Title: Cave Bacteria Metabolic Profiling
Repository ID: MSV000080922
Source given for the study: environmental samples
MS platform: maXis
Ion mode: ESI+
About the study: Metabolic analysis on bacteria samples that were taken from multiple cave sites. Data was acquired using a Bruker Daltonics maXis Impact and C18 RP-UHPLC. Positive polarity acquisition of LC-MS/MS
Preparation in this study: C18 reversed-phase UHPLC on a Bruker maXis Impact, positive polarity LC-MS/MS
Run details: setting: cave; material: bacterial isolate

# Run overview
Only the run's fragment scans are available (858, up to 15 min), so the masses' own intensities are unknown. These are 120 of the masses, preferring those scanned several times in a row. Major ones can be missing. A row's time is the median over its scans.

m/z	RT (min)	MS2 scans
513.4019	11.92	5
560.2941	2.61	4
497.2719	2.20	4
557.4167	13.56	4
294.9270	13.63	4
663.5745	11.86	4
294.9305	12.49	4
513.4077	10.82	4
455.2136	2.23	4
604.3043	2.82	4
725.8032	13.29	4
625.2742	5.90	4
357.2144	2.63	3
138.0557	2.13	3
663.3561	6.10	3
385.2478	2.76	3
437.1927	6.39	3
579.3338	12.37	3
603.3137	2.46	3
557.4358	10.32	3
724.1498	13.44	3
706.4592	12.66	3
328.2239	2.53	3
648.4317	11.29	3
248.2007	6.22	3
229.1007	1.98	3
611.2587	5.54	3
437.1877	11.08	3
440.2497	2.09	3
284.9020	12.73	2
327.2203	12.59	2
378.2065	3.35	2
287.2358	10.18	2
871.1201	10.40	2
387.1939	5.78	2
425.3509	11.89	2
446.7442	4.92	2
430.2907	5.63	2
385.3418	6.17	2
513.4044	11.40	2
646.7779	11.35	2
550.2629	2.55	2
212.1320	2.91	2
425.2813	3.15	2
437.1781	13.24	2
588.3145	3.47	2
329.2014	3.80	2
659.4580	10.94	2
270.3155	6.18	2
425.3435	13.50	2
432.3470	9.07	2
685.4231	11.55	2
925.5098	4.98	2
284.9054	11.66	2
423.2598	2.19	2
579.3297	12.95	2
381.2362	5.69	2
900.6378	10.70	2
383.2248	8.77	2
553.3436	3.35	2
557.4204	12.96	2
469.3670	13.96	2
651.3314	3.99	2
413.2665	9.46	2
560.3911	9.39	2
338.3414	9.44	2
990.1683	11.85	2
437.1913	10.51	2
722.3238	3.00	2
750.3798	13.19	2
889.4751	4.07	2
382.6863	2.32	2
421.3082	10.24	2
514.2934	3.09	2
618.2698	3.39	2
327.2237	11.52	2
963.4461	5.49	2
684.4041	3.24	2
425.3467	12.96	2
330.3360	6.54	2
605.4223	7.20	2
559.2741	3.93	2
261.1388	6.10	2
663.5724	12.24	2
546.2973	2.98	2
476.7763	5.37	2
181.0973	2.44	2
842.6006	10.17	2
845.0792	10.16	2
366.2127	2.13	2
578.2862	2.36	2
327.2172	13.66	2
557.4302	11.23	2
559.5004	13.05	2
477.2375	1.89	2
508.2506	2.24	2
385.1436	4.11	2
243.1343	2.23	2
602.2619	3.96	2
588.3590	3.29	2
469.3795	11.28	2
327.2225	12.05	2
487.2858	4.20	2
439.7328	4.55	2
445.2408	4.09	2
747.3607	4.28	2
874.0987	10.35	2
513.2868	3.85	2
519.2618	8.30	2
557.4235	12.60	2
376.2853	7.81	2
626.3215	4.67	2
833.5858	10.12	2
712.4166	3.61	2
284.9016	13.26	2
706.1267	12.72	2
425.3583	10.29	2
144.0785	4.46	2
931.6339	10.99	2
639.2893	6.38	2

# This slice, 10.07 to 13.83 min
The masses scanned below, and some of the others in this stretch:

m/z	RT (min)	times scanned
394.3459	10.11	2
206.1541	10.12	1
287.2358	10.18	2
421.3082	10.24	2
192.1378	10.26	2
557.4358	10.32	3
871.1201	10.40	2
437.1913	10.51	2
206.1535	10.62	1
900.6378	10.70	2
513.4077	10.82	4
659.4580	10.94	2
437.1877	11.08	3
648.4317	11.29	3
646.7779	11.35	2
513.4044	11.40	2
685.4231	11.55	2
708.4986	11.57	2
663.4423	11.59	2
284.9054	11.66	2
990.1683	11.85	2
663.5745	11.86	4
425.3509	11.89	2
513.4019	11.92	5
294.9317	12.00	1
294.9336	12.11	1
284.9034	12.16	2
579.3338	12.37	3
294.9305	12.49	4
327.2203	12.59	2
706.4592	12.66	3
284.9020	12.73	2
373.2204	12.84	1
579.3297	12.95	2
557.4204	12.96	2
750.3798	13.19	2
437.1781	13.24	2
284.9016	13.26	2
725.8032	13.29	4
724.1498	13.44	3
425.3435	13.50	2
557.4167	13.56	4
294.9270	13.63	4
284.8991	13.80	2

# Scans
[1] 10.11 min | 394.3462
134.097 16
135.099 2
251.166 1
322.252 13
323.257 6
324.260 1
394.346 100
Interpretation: [M+H]+ of C28H43N, probably DODPA, CC(C)(C)CC(C)(C)c1ccc(Nc2ccc(C(C)(C)CC(C)(C)C)cc2)cc1. Likely class: Benzene and substituted derivatives.
Structure candidates for C28H43N [M+H]+, most likely first: DODPA, CC(C)(C)CC(C)(C)c1ccc(Nc2ccc(C(C)(C)CC(C)(C)C)cc2)cc1: 0.71 | CCCCCC(C)(C)c1ccc(Nc2ccc(C(C)(C)CCCCC)cc2)cc1: 0.12 | CCC(C)(C)C(C)(C)c1ccc(Nc2ccc(C(C)(C)C(C)(C)CC)cc2)cc1: 0.04 | none of these: 0.13
Peak assignments: 394.346: C28H44N+ precursor | 322.252: C23H32N+ (piece *C(C)(C)c1ccc(Nc2ccc(C(C)(C)CC(C)(C)C)cc2)cc1) | 134.097: C9H12N+

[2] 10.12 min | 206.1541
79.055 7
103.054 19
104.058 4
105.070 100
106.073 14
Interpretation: Composition C13H20NO+; not identified further.
Peak assignments: 105.070: C8H9+ | 103.054: C8H7+ | 79.055: C6H7+

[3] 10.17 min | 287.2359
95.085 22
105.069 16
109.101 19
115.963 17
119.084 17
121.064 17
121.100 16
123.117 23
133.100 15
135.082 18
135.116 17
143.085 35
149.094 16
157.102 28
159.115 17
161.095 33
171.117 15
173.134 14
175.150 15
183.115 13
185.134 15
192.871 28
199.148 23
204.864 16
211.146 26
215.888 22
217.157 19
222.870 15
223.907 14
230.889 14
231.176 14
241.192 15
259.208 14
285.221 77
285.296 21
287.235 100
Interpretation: C20H31O+; most likely C20H30O as [M+H]+. No structure assigned.
Structure candidates for C20H30O [M+H]+, most likely first: C=C1C(=O)C23CCC4C(C)(C)CCCC4(C)C2CCC1C3: 0.07 | CCc1c(C)ccc2c1C(O)CC1C(C)(C)CCCC21C: 0.04 | C=C1CC23CCC4C(C)(C)CCCC4(C)C2=CC(O)C1C3: 0.04 | none of these: 0.85
Peak assignments: 287.235: C20H31O+ precursor | 259.208: C18H27O+ (C2H4 lost) | 231.176: C16H23O+ (C4H8 lost) | 217.157: C15H21O+ (C5H10 lost) | 199.148: C15H19+ (C5H12O lost) | 185.134: C14H17+ | 175.150: C13H19+ | 173.134: C13H17+ | 171.117: C13H15+ | 161.095: C11H13O+ | 159.115: C12H15+ | 157.102: C12H13+ | 149.094: C10H13O+ | 143.085: C11H11+ | 135.116: C10H15+ | 135.082: C9H11O+ | 133.100: C10H13+ | 123.117: C9H15+ | 121.100: C9H13+ | 121.064: C8H9O+ | 119.084: C9H11+ | 109.101: C8H13+ | 105.069: C8H9+ | 95.085: C7H11+

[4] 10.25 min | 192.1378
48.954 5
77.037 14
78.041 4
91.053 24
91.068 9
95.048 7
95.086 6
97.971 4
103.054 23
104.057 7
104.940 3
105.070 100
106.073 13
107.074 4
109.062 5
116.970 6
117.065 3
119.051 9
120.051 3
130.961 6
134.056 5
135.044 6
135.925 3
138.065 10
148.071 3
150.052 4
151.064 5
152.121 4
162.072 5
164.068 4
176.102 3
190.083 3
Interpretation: Composition C12H18NO+; not identified further. Likely class: Benzene and substituted derivatives.
Peak assignments: 105.070: C8H9+ (C4H9NO lost) | 103.054: C8H7+ (C4H11NO lost) | 95.086: C7H11+ (C5H7NO lost) | 95.048: C6H7O+ (C6H11N lost) | 91.053: C7H7+ | 77.037: C6H5+

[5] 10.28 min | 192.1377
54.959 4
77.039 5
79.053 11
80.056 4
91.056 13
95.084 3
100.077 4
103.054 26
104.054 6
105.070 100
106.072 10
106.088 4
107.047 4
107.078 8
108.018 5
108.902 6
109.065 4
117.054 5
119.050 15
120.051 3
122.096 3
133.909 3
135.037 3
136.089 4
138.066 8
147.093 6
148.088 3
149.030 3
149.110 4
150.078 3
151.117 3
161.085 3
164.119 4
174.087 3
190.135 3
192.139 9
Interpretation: Composition C12H18NO+; not identified further.
Peak assignments: 119.050: C8H7O+ (C4H11N lost) | 109.065: C7H9O+ (C5H9N lost) | 105.070: C8H9+ (C4H9NO lost) | 103.054: C8H7+ (C4H11NO lost) | 100.077: C5H10NO+ (C7H8 lost) | 91.056: C7H7+ | 79.053: C6H7+ | 77.039: C6H5+

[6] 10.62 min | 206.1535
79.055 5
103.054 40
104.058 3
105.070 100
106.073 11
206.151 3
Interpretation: Composition C13H20NO+; not identified further.
Peak assignments: 105.070: C8H9+ | 103.054: C8H7+ | 79.055: C6H7+

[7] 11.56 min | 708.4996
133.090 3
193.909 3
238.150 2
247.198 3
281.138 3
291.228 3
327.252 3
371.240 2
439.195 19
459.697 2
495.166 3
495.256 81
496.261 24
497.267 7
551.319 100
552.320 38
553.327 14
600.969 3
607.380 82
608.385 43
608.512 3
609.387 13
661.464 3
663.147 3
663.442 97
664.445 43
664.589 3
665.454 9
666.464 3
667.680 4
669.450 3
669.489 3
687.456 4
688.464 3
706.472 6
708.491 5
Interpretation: Mass differences fit C2H7N to 663.442. Ranked ion formulas (unconfirmed): C47H66NO4+, score 0.15.

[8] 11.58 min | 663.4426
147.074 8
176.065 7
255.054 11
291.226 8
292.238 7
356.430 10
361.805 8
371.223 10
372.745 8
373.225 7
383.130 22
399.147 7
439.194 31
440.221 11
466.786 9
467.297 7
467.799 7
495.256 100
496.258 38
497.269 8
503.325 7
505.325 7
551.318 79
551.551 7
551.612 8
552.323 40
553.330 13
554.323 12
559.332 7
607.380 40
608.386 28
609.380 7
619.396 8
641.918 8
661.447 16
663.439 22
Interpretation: Mass differences fit C4H8 to 607.380. Ranked ion formulas (unconfirmed): C45H59O4+, score 0.09.

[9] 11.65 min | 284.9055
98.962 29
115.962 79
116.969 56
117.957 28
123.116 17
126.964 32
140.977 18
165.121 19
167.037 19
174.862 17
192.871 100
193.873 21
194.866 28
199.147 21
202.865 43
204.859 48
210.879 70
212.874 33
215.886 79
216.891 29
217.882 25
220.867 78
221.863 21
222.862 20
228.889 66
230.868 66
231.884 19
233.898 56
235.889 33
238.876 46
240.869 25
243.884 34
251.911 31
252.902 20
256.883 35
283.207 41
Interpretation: Likely inorganic or metal-containing ion.

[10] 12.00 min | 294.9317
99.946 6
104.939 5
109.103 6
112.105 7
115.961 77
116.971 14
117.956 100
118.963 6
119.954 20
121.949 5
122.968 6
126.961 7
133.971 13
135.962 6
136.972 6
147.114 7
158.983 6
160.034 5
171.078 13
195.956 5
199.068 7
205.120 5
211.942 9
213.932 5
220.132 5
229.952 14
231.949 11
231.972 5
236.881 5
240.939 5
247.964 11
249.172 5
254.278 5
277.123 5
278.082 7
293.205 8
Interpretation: Likely inorganic or metal-containing ion. This scan alone may not settle the call.

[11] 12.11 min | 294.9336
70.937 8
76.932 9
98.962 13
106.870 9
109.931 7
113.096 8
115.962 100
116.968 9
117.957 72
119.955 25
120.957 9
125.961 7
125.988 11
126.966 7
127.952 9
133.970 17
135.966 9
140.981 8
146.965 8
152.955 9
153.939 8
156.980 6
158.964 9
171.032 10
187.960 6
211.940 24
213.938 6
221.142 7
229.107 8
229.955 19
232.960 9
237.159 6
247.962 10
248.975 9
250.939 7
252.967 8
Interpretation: Likely inorganic or metal-containing ion. This scan alone may not settle the call.

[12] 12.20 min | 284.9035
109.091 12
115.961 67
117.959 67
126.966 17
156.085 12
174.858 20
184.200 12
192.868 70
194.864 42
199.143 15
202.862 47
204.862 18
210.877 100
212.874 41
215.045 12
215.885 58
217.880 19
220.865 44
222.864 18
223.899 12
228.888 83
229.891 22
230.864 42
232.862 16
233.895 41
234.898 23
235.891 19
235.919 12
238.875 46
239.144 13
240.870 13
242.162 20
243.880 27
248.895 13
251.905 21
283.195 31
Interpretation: Likely inorganic or metal-containing ion.

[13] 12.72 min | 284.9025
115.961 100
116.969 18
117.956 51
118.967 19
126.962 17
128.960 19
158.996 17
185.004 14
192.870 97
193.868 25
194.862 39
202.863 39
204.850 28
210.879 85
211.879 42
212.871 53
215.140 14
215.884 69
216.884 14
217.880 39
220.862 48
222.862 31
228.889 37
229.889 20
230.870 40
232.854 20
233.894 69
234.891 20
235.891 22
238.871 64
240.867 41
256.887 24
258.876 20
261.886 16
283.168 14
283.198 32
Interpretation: Likely inorganic or metal-containing ion.

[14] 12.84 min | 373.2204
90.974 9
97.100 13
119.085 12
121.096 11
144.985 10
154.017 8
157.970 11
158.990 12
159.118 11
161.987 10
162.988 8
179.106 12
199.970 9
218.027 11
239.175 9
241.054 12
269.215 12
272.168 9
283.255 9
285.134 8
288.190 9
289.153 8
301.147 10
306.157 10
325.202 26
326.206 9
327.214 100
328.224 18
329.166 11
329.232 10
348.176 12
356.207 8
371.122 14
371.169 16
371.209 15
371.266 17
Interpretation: Mass differences fit CH2O2 to 327.214. Fragments with one fitting formula: 121.096 C4H13N2O2+, 97.100 C7H13+.

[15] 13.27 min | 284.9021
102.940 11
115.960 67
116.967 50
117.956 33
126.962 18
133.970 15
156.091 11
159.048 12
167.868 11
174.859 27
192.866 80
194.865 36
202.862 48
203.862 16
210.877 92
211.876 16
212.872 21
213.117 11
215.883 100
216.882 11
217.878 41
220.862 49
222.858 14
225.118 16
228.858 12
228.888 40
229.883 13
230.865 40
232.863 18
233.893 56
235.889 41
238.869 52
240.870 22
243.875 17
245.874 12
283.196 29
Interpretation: Likely inorganic or metal-containing ion.

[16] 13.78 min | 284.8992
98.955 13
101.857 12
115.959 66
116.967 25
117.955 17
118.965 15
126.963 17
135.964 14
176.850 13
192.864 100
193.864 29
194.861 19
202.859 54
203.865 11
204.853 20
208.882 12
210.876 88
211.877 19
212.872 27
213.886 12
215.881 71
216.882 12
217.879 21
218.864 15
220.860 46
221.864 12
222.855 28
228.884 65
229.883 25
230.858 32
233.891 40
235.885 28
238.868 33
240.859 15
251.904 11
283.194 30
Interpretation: Likely inorganic or metal-containing ion.

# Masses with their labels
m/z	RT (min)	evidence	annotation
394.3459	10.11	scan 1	likely DODPA, C28H43N [M+H]+, usually a lab contaminant
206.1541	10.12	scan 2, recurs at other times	C13H20NO+ (perhaps background, or a peak's tail)
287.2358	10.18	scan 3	probably C20H30O [M+H]+
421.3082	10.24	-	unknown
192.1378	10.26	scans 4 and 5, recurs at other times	C12H18NO+ (perhaps background, or a peak's tail)
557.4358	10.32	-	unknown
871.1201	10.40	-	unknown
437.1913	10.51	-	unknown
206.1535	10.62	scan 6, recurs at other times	C13H20NO+ (perhaps background, or a peak's tail)
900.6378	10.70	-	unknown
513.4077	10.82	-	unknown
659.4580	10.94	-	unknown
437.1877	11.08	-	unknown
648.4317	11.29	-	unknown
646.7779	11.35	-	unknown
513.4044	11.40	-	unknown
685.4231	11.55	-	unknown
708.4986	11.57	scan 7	unknown
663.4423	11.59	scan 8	unknown
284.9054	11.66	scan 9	probably an inorganic or metal-containing ion
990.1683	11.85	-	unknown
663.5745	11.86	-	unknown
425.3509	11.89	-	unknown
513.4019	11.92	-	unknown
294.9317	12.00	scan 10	probably an inorganic or metal-containing ion
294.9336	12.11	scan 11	probably an inorganic or metal-containing ion
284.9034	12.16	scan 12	probably an inorganic or metal-containing ion
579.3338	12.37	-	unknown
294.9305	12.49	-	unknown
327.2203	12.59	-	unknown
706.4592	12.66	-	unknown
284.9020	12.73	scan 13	probably an inorganic or metal-containing ion
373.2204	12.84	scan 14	unknown
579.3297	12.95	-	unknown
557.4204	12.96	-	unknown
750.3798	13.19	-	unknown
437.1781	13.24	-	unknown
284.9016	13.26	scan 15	probably an inorganic or metal-containing ion
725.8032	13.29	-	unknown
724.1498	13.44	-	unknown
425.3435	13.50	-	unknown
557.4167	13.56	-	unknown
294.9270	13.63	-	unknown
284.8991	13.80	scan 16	probably an inorganic or metal-containing ion